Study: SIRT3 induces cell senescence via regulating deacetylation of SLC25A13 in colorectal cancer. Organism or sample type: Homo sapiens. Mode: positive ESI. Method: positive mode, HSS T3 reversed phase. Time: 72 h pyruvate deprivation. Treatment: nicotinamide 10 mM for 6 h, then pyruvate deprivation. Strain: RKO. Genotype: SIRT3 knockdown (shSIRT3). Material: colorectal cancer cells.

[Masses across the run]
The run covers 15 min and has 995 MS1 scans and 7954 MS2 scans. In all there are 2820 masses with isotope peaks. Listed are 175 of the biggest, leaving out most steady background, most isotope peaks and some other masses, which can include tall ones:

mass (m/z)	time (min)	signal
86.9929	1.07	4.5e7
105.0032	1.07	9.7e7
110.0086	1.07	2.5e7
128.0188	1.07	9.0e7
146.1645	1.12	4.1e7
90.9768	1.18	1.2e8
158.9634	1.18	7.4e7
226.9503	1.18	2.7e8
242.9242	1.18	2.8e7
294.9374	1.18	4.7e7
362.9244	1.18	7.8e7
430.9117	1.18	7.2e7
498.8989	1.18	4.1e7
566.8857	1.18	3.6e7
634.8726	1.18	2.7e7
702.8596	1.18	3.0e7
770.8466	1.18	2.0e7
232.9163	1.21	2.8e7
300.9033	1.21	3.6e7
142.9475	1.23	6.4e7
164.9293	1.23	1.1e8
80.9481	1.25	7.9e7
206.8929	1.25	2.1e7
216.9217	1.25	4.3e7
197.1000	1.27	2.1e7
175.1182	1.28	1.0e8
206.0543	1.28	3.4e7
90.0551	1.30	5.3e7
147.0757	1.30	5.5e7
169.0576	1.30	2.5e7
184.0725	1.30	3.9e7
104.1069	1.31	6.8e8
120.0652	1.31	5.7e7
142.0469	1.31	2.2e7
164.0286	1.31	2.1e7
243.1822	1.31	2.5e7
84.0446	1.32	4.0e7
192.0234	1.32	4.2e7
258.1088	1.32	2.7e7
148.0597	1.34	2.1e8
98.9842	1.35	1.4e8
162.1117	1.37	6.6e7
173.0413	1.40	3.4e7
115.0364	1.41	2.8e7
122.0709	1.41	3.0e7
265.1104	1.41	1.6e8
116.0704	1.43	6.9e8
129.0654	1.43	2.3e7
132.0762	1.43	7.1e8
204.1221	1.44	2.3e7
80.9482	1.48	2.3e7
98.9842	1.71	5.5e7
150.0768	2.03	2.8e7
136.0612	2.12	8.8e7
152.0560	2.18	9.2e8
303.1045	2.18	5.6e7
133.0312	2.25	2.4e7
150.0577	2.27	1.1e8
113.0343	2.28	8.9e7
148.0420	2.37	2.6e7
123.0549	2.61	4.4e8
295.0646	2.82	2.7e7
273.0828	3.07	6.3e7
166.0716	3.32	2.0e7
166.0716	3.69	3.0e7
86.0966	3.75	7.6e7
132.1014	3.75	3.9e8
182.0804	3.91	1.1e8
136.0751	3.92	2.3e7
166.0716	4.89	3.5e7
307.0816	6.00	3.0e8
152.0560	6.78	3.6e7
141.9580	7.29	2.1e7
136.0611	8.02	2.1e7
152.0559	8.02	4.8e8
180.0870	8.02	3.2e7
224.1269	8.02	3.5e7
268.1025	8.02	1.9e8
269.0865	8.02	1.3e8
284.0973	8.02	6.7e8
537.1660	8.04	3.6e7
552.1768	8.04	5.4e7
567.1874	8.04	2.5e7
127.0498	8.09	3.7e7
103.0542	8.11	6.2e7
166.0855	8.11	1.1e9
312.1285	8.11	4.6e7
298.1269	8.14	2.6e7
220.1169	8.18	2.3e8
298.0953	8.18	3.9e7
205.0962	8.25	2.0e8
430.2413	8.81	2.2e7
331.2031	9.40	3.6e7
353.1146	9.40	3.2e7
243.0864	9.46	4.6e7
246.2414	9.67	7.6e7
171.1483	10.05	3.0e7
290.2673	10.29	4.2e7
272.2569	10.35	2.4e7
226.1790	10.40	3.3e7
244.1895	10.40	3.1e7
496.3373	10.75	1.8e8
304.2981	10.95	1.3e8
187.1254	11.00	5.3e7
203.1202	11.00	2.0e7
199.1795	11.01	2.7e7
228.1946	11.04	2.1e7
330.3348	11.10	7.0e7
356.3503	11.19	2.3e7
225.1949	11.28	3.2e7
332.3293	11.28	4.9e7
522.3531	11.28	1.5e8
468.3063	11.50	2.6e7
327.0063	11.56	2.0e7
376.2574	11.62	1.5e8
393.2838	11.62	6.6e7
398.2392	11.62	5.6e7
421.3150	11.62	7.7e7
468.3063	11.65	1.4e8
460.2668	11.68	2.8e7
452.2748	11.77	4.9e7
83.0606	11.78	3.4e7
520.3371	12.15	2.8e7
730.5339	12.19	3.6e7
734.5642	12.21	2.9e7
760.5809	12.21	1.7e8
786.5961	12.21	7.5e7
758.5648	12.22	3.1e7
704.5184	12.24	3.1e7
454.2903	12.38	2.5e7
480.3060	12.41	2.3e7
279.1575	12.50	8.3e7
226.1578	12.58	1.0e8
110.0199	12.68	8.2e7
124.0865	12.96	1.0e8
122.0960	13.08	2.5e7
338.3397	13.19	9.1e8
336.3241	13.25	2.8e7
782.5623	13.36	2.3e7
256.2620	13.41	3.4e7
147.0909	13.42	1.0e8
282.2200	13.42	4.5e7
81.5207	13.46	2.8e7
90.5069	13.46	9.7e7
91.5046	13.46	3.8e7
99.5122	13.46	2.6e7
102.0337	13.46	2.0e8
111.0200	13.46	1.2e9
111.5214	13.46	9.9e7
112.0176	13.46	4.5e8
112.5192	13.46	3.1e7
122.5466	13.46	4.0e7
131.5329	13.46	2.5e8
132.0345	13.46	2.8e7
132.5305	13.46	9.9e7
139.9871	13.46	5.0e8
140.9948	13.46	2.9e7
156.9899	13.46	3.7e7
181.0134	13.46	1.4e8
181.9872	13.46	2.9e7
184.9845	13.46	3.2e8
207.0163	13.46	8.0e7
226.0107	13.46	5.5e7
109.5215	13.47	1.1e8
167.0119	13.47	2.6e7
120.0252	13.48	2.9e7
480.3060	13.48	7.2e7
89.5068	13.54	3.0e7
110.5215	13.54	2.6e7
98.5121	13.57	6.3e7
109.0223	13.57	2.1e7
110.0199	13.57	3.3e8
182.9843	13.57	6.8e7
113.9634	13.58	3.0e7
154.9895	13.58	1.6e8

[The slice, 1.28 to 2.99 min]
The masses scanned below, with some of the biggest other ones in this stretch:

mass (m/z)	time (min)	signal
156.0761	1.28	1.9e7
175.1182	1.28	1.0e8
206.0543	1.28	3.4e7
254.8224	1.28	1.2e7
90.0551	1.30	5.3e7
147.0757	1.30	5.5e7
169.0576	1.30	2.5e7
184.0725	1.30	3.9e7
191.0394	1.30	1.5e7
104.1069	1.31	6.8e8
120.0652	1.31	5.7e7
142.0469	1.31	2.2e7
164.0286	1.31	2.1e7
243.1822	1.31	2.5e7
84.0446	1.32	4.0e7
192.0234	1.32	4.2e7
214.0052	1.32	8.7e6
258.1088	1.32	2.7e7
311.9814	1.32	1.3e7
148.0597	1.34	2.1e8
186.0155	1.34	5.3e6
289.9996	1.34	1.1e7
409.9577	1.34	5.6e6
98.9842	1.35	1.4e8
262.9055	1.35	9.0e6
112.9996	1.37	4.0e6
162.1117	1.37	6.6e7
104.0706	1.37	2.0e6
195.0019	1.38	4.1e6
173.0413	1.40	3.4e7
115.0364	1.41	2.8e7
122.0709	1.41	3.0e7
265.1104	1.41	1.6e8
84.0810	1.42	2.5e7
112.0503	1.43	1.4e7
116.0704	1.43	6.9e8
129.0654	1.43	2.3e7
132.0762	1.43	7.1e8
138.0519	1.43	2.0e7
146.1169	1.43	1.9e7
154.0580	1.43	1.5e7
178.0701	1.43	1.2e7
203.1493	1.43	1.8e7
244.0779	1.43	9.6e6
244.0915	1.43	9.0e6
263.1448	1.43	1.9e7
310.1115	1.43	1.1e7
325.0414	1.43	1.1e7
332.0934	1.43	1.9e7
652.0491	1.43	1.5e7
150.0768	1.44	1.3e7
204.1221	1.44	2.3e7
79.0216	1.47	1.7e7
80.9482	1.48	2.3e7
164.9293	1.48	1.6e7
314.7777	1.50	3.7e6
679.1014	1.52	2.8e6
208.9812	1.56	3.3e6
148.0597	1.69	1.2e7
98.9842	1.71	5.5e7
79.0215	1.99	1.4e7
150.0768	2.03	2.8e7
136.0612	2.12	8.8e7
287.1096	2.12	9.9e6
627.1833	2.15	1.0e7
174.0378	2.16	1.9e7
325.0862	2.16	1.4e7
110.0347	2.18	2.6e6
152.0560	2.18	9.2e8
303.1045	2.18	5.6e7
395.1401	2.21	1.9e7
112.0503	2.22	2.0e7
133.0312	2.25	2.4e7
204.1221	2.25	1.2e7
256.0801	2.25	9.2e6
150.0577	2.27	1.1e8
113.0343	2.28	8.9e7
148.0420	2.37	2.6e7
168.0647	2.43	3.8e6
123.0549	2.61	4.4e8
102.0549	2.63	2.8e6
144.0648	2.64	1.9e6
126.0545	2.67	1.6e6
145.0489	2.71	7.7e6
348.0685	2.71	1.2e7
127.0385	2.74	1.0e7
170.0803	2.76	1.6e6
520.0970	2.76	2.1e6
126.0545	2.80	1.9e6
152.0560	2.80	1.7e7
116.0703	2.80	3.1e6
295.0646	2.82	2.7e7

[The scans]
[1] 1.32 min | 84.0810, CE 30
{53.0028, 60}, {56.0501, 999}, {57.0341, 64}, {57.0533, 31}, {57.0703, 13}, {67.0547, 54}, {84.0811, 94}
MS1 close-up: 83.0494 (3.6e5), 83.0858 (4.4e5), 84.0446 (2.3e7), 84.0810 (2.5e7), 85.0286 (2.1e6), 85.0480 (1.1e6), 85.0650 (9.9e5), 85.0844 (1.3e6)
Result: Losses from the precursor: C2H4 to 56.0501. Ion C5H10N+, likely [M+H]+ of C5H9N; structure open. (p = 0.71).
Chance of each structure for C5H9N [M+H]+: Pentanenitrile, CCCCC#N, p=0.31; 2-methyl-3-methylideneazetidine, C=C1CNC1C, p=0.04; none of these, p=0.65

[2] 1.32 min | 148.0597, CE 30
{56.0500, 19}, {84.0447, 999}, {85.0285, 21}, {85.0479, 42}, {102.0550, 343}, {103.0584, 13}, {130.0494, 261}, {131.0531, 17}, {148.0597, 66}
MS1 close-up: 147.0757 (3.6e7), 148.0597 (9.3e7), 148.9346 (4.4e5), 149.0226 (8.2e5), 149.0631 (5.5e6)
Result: Neutral losses: H2O (water) to 130.0494, CH2O2 (formic acid (or H2O + CO)) to 102.0550. [M+H]+, C5H9NO4, NC(CCC(=O)O)C(=O)O, glutamic acid [level 2]. Compound class: Organic acids and derivatives / Carboxylic acids and derivatives.

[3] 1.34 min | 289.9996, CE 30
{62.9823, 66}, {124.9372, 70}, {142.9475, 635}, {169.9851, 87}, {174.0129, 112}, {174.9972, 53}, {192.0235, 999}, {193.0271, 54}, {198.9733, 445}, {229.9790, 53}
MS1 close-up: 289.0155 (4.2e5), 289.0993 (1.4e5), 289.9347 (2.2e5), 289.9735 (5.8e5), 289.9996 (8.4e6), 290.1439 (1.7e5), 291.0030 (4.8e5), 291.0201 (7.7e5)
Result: Losses from the precursor: H3PO4 to 192.0235. Formula candidates: C6H14NO6P2S+ 0.40. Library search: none.

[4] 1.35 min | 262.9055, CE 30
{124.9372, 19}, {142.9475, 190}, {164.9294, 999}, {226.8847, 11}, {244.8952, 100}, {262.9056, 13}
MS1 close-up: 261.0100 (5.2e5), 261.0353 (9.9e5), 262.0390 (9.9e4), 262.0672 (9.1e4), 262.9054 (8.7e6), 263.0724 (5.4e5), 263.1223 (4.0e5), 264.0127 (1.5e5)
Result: Reads as inorganic or metal-containing ion. (p = 0.80)

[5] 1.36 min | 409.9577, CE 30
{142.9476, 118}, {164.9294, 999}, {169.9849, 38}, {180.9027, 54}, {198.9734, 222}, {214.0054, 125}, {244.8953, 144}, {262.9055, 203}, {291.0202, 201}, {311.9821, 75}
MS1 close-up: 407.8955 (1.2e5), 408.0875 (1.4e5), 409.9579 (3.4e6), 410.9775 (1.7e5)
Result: Reads as inorganic or metal-containing ion. (p = 0.80)

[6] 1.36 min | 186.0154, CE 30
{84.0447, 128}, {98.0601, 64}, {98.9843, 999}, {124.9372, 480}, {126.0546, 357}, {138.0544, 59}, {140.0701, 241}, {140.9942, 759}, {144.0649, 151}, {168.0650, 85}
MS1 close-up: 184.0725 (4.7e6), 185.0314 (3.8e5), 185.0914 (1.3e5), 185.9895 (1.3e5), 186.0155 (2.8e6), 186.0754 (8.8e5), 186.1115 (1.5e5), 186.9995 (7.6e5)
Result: Elutes with scan 2, and together they fit one molecule, C5H9NO4, as [M+H]+ there and [M+K]+ here. Losses from the precursor: CH3NO to 140.9942. Likely glutamic acid, NC(CCC(=O)O)C(=O)O (C5H9NO4, [M+K]+). (p = 0.87) Class: Carboxylic acids and derivatives. This ion alone may not settle the call.

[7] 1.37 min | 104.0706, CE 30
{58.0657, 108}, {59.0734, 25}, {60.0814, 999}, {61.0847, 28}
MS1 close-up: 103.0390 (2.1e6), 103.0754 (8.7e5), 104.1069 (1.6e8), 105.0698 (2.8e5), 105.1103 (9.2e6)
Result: Losses from the precursor: CO2 to 60.0814. Fragments: 60.0814 C3H10N+, 58.0657 C3H8N+. Ion C4H10NO2+, likely [M+H]+ of C4H9NO2; structure open. (p = 0.74) The spectrum may be mixed.

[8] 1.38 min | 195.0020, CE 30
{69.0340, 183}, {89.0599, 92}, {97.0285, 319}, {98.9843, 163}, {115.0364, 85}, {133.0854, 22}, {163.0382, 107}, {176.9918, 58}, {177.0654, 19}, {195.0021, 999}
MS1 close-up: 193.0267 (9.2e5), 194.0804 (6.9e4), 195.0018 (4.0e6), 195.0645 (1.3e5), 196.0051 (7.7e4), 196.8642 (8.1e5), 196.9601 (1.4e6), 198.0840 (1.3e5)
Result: Losses from the precursor: H2O to 176.9918, HPO3 to 115.0364. Assigned ions: 176.9918 C3H7NaO5P+, 115.0364 C3H8NaO3+, 98.9843 H4O4P+. Ion C3H9NaO6P+, likely [M+Na]+ of C3H9O6P; structure open.

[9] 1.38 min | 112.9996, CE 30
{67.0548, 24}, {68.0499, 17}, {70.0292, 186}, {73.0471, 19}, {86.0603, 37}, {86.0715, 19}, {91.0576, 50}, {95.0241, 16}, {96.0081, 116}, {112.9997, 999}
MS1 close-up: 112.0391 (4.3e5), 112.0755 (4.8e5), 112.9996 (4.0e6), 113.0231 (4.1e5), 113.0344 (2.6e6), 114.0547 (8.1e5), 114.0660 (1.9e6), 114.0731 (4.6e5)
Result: No confident formula. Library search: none.

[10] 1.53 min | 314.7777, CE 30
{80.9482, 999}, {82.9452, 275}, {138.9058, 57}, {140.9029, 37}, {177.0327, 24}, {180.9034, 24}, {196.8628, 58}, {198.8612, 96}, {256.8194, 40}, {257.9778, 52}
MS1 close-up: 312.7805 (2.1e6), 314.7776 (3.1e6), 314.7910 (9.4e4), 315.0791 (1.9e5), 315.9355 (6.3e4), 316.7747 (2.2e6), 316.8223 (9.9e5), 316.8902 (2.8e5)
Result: Reads as inorganic or metal-containing ion. (p = 0.80)

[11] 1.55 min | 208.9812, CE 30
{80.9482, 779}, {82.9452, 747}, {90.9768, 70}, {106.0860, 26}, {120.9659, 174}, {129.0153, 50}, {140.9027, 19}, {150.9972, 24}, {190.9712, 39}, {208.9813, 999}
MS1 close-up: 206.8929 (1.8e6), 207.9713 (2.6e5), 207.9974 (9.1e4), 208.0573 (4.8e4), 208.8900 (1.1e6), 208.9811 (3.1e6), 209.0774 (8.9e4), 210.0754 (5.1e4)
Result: Fragments: 190.9712 C3H5NaO6P+, 129.0153 C3H6NaO4+, 120.9659 H3NaO4P+. The ion is C3H7NaO7P+. Much of the strong signal is not assigned to this ion.

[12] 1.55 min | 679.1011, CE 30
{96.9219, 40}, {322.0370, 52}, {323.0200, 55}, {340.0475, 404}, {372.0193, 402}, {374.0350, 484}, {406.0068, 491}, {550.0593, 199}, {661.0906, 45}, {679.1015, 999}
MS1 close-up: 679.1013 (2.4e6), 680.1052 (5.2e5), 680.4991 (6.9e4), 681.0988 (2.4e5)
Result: Formula candidates: C31H23N2O16+ 0.09. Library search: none.

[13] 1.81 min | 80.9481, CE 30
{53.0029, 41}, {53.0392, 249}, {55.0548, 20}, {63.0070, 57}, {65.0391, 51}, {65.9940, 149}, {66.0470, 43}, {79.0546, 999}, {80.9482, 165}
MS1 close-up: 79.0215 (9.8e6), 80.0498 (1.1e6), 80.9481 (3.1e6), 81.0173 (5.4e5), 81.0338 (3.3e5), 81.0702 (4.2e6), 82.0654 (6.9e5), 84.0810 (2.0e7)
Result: No confident formula. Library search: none. The spectrum may be mixed.

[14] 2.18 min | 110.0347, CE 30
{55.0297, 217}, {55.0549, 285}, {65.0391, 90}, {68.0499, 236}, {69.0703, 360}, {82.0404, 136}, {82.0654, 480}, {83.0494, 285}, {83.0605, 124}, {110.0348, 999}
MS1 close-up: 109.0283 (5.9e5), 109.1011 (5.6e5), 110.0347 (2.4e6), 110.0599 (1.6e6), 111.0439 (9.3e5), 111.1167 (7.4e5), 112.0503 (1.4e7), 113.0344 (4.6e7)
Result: Losses from the precursor: CO to 82.0404. The ion is C4H4N3O+. May be an in-source fragment.

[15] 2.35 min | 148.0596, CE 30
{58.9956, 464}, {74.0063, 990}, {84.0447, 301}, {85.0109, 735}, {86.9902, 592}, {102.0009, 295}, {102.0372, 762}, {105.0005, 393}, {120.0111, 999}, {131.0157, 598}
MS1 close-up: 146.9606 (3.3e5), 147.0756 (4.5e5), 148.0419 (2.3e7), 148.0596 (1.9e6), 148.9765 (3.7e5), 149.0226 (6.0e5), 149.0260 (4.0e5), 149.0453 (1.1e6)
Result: Losses from the precursor: CH2O2 + H2O to 84.0447. The ion is C5H10NO4+. Much of the strong signal is not assigned to this ion. The spectrum may be mixed.

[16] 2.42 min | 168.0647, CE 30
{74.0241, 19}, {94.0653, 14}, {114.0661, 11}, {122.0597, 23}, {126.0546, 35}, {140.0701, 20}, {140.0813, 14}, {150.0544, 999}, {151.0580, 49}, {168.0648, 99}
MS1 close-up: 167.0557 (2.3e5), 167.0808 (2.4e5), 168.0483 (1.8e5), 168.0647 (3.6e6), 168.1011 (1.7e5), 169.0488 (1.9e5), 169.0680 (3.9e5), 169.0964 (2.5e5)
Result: Losses from the precursor: H2O to 150.0544. Tentatively Pyridoxal, Cc1ncc(CO)c(C=O)c1O (C8H9NO3, [M+H]+). (p = 0.52).
Chance of each structure for C8H9NO3 [M+H]+: Pyridoxal, Cc1ncc(CO)c(C=O)c1O, p=0.52; none of these, p=0.48

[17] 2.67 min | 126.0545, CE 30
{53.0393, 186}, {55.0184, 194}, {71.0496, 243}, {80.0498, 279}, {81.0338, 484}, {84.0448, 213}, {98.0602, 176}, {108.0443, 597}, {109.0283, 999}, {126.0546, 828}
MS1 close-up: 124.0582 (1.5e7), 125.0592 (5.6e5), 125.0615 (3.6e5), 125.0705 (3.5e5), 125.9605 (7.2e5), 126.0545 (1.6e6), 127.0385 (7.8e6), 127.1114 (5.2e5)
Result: Fragments: 109.0283 C6H5O2+, 108.0443 C6H6NO+, 81.0338 C5H5O+, 80.0498 C5H6N+. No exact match. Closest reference: Thymine, Cc1cnc(O)nc1O ([M+H]+ 127.0502), shifted by -0.9952 (+CH -N). Ion C6H8NO2+, neutral C6H7NO2. The formula is firmer than the structure.

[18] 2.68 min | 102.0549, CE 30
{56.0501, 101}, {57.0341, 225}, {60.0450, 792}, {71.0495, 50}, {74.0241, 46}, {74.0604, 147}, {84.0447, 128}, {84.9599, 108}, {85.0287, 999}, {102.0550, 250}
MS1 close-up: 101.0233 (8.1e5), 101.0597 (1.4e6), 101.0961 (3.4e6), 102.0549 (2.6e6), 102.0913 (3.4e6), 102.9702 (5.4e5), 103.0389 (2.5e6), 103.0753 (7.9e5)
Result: The ion is C4H8NO2+. (p = 0.99)

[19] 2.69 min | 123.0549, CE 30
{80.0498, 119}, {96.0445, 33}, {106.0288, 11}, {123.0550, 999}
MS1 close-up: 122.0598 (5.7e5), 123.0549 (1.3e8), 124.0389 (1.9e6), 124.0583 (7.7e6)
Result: Fragments: 96.0445 C5H6NO+, 80.0498 C5H6N+. Nicotinamide, NC(=O)c1cccnc1; C6H6N2O, [M+H]+. No standard was run. (p = 0.91). Class: Pyridines and derivatives.
Chance of each structure for C6H6N2O [M+H]+: Nicotinamide, NC(=O)c1cccnc1, p=0.91; none of these, p=0.09

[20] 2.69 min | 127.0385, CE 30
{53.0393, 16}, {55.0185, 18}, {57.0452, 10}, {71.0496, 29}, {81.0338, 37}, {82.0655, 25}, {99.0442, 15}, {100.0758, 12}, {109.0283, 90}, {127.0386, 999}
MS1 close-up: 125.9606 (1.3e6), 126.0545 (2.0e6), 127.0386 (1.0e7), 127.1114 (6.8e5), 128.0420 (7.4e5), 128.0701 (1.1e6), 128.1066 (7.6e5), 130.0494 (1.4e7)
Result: The ion is C6H7O3+. (p = 1.00)

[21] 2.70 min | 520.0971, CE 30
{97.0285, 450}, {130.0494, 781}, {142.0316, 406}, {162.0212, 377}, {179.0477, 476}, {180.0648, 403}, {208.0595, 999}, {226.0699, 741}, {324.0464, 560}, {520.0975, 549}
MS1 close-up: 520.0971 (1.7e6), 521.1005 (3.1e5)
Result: C16H27ClN3O12S+ fits the precursor's mass; [M+H]+ of C16H26ClN3O12S. Structure not assigned.

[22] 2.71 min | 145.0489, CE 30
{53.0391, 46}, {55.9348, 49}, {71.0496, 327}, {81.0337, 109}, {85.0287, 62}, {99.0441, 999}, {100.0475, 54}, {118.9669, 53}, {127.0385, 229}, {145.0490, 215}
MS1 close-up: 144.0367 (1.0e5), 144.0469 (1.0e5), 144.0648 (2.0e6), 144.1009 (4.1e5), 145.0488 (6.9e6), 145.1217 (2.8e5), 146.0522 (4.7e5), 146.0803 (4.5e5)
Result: The ion is C6H9O4+. (p = 1.00)

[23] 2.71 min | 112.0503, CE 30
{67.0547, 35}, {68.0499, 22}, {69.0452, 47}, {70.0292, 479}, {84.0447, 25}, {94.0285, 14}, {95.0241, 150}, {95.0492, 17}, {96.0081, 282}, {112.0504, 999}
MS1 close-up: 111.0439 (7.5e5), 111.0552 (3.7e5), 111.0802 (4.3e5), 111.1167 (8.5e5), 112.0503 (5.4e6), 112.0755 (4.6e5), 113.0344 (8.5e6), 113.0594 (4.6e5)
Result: Ion C4H6N3O+, likely [M+H]+ of C4H5N3O; structure open. (p = 0.97). Class: Diazines.
Chance of each structure for C4H5N3O [M+H]+: Cytosine, N=c1ccnc(O)[nH]1, p=0.36; Isocytosine, Nc1nc(=O)cc[nH]1, p=0.04; none of these, p=0.60

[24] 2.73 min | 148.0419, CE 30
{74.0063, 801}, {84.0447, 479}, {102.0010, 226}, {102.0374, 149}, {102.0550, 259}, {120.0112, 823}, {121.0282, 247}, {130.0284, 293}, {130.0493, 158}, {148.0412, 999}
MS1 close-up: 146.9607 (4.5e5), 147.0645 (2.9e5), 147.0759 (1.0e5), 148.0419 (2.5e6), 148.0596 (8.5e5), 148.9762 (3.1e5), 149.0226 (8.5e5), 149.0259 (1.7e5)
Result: The ion is C5H10NO2S+. (p = 0.94) Class: Carboxylic acids and derivatives.

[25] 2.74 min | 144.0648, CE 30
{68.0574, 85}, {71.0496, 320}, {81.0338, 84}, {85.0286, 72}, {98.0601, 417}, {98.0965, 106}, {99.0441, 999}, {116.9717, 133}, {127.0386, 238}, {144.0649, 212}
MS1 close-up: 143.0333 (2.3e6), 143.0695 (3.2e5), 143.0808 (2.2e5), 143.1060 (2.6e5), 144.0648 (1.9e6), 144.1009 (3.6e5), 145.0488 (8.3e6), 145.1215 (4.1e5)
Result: The ion is C6H10NO3+. (p = 1.00)

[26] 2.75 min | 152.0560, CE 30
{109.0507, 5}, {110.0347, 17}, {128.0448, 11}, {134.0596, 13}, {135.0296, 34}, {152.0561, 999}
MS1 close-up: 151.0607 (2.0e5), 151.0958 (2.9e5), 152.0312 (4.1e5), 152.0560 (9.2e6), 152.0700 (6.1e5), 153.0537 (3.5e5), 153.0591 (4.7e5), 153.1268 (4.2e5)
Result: Fragment formulas: 135.0296 C5H3N4O+, 110.0347 C4H4N3O+, 109.0507 C4H5N4+. The ion is C5H6N5O+. (p = 1.00)

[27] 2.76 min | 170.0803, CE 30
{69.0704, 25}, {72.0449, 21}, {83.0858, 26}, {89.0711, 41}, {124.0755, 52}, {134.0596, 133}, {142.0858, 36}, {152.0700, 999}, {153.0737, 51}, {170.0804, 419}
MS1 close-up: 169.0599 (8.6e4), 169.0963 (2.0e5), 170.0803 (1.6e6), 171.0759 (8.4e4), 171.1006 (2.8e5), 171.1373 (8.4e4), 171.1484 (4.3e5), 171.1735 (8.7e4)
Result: Fragment formulas: 152.0700 C8H10NO2+, 134.0596 C8H8NO+, 124.0755 C7H10NO+. The ion is C8H12NO3+. May be an in-source fragment. (p = 1.00)

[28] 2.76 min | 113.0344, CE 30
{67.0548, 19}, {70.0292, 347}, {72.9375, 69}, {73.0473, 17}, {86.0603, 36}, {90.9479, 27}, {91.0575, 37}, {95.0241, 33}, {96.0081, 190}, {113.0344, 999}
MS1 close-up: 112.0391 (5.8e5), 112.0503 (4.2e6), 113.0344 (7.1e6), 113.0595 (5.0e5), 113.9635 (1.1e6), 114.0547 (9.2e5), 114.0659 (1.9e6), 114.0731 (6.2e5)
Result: Neutral losses: H3N (ammonia) to 96.0081, H2O (water) to 95.0241. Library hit: Uracil; C4H4N2O2; [M+H]+; O=c1cc[nH]c(=O)[nH]1. Class: Diazines.

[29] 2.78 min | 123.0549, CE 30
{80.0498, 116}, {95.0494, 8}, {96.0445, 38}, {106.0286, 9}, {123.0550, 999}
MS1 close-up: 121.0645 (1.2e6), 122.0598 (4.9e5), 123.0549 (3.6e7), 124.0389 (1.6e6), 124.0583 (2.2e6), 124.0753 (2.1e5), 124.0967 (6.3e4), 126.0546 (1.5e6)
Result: Assigned product ions: 106.0286 C6H4NO+, 96.0445 C5H6NO+, 80.0498 C5H6N+. Nicotinamide, NC(=O)c1cccnc1; C6H6N2O, [M+H]+. No standard was run. (p = 0.91). Class: Pyridines and derivatives.
Chance of each structure for C6H6N2O [M+H]+: Nicotinamide, NC(=O)c1cccnc1, p=0.91; none of these, p=0.09

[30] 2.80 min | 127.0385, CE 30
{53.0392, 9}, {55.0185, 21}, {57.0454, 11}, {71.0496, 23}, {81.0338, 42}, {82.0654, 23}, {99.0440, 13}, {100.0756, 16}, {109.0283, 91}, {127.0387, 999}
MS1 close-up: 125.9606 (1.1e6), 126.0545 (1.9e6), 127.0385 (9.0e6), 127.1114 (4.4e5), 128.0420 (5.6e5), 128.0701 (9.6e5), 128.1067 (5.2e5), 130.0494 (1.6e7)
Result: The ion is C6H7O3+. (p = 1.00)

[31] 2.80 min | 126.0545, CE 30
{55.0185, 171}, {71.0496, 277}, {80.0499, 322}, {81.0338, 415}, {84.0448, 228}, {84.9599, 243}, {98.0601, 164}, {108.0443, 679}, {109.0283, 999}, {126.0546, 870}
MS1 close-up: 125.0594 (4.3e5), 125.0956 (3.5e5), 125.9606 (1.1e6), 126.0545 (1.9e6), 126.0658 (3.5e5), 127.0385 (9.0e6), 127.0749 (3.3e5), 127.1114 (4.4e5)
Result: Peaks explained: 109.0283 C6H5O2+, 108.0443 C6H6NO+, 81.0338 C5H5O+. The ion is C6H8NO2+. (p = 0.99)

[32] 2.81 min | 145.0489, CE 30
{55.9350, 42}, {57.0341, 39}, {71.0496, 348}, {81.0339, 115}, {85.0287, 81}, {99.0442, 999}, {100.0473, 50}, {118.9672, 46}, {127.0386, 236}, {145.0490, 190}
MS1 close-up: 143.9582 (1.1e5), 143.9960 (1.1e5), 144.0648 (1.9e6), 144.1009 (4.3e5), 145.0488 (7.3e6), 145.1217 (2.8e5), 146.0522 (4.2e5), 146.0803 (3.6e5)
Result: Assigned product ions: 127.0386 C6H7O3+, 99.0442 C5H7O2+, 85.0287 C4H5O2+, 81.0339 C5H5O+, 71.0496 C4H7O+. The ion is C6H9O4+. (p = 1.00)

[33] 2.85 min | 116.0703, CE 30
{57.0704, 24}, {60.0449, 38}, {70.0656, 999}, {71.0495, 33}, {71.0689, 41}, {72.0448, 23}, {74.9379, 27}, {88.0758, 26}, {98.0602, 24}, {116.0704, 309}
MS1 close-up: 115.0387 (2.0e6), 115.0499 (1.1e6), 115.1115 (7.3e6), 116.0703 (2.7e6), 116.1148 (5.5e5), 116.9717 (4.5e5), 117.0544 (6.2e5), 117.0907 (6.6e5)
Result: The ion is C5H10NO2+. (p = 1.00) Class: Carboxylic acids and derivatives.

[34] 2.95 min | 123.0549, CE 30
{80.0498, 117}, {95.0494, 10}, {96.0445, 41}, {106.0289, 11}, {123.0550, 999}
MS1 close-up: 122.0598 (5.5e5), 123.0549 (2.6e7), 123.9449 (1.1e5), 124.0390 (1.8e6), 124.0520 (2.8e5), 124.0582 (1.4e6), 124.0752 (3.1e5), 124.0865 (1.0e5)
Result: Assigned product ions: 106.0289 C6H4NO+, 96.0445 C5H6NO+, 80.0498 C5H6N+. Nicotinamide, NC(=O)c1cccnc1; C6H6N2O, [M+H]+. No standard was run. (p = 0.91). Class: Pyridines and derivatives.
Chance of each structure for C6H6N2O [M+H]+: Nicotinamide, NC(=O)c1cccnc1, p=0.91; none of these, p=0.09

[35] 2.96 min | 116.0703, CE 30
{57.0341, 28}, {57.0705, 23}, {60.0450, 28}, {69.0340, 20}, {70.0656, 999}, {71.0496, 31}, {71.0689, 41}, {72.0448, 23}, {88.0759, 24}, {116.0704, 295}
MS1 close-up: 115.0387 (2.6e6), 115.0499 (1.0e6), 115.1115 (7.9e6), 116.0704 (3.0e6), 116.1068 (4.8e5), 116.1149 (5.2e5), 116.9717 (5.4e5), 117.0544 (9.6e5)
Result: The ion is C5H10NO2+. (p = 1.00) Class: Carboxylic acids and derivatives.

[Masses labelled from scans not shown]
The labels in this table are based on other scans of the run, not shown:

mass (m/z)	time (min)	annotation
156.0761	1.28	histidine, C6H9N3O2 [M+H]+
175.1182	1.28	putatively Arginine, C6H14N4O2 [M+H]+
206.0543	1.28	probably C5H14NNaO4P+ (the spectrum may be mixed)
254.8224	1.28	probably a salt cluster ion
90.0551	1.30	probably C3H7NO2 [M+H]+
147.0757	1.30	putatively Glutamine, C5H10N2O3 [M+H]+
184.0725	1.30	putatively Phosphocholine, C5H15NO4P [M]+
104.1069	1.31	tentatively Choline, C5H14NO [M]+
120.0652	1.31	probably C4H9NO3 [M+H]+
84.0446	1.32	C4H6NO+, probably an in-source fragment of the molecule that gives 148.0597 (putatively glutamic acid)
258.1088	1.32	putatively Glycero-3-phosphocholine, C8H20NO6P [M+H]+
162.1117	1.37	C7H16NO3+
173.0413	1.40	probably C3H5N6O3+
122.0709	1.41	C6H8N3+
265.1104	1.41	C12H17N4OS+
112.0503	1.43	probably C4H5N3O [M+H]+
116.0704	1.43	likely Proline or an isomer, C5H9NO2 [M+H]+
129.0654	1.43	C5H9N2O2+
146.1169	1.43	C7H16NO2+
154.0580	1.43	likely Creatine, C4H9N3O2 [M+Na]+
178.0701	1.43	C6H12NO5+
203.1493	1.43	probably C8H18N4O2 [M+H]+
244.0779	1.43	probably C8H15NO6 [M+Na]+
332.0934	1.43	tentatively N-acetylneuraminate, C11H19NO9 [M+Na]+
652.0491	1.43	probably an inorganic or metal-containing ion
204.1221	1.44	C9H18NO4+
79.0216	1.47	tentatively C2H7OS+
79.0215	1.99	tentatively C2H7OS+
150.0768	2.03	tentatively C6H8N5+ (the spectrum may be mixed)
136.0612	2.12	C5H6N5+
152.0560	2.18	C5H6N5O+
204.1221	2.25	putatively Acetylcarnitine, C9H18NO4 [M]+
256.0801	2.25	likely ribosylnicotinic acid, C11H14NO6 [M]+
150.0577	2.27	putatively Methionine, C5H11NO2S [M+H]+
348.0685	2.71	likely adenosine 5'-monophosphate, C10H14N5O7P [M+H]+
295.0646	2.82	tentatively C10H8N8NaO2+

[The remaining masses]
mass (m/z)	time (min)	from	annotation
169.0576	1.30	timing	probably [M+Na]+ of the molecule that gives 147.0757 (putatively Glutamine)
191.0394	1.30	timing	probably [M+2Na-H]+ of the molecule that gives 147.0757 (putatively Glutamine)
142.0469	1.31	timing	probably [M+Na]+ of the molecule that gives 120.0652 (C4H9NO3)
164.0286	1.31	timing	probably [M+2Na-H]+ of the molecule that gives 120.0652 (C4H9NO3)
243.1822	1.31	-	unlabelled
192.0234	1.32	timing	probably [M+2Na-H]+ of the molecule that gives 148.0597 (putatively glutamic acid)
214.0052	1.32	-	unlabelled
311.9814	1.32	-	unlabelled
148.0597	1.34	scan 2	putatively glutamic acid, C5H9NO4 [M+H]+
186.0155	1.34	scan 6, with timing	probably [M+K]+ of the molecule that gives 148.0597 (putatively glutamic acid)
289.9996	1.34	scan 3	unlabelled
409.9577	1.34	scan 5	probably an inorganic or metal-containing ion
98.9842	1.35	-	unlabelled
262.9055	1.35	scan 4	probably an inorganic or metal-containing ion
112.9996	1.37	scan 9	unlabelled
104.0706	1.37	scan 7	probably C4H9NO2 [M+H]+ (the spectrum may be mixed)
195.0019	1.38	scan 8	probably C3H9O6P [M+Na]+
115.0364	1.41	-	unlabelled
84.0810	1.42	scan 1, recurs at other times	probably C5H9N [M+H]+ (perhaps background, or a peak's tail)
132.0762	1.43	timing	probably [M+H]+ of the molecule that gives 154.0580 (likely Creatine)
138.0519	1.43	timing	probably [M+Na]+ of the molecule that gives 116.0704 (likely Proline or an isomer)
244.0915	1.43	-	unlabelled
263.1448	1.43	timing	probably [2M+H]+ of the molecule that gives 154.0580 (likely Creatine)
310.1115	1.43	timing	probably [M+H]+ of the molecule that gives 332.0934 (tentatively N-acetylneuraminate)
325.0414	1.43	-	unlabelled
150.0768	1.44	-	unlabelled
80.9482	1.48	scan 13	unlabelled
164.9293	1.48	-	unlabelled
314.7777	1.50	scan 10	probably an inorganic or metal-containing ion
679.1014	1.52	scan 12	unlabelled
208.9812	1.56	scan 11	probably C3H7NaO7P+ (the spectrum may be mixed)
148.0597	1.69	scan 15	probably C5H10NO4+ (the spectrum may be mixed)
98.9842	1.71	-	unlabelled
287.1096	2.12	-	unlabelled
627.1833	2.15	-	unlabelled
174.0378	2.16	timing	probably [M+Na]+ of the molecule that gives 152.0560 (C5H5N5O)
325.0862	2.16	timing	probably [2M+Na]+ of the molecule that gives 152.0560 (C5H5N5O)
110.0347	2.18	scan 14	probably C4H4N3O+
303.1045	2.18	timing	probably [2M+H]+ of the molecule that gives 152.0560 (C5H5N5O)
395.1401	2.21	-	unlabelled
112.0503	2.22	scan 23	probably C4H5N3O [M+H]+
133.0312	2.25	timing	probably [M+H-NH3]+ of the molecule that gives 150.0577 (putatively Methionine)
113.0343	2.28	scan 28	putatively Uracil, C4H4N2O2 [M+H]+
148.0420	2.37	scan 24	C5H10NO2S+
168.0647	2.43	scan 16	tentatively Pyridoxal, C8H9NO3 [M+H]+
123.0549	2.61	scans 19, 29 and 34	Nicotinamide, C6H6N2O [M+H]+
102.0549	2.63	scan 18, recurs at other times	C4H8NO2+ (perhaps background, or a peak's tail)
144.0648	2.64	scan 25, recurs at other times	C6H10NO3+ (perhaps background, or a peak's tail)
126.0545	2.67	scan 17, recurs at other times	probably C6H7NO2 [M+H]+ (perhaps background, or a peak's tail)
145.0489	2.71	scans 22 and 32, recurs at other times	C6H9O4+ (perhaps background, or a peak's tail)
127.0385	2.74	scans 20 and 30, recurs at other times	C6H7O3+ (perhaps background, or a peak's tail)
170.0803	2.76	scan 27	C8H12NO3+
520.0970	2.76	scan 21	probably C16H26ClN3O12S [M+H]+
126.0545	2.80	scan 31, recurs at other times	C6H8NO2+ (perhaps background, or a peak's tail)
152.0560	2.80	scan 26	C5H6N5O+
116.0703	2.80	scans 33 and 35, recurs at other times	C5H10NO2+ (perhaps background, or a peak's tail)

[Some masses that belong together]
- At 1.30 min, 3 masses probably come from one molecule, putatively Glutamine (C5H10N2O3): 147.0757 [M+H]+, 169.0576 [M+Na]+ and 191.0394 [M+2Na-H]+.
- At 1.31 min, 3 masses probably come from one molecule, C4H9NO3: 120.0652 [M+H]+, 142.0469 [M+Na]+ and 164.0286 [M+2Na-H]+.
- At 1.34 min, 4 masses probably come from one molecule, putatively glutamic acid (C5H9NO4): 148.0597 [M+H]+, 186.0155 [M+K]+, 192.0234 [M+2Na-H]+ and 84.0446 fragment.
- At 1.43 min, 2 masses probably come from one molecule, likely Proline or an isomer (C5H9NO2): 116.0704 [M+H]+ and 138.0519 [M+Na]+.
- At 1.43 min, 3 masses probably come from one molecule, likely Creatine (C4H9N3O2): 154.0580 [M+Na]+, 132.0762 [M+H]+ and 263.1448 [2M+H]+.
- At 1.43 min, 2 masses probably come from one molecule, tentatively N-acetylneuraminate (C11H19NO9): 332.0934 [M+Na]+ and 310.1115 [M+H]+.
- At 2.18 min, 4 masses probably come from one molecule, C5H5N5O: 152.0560 [M+H]+, 174.0378 [M+Na]+, 303.1045 [2M+H]+ and 325.0862 [2M+Na]+.
- At 2.27 min, 2 masses probably come from one molecule, putatively Methionine (C5H11NO2S): 150.0577 [M+H]+ and 133.0312 [M+H-NH3]+.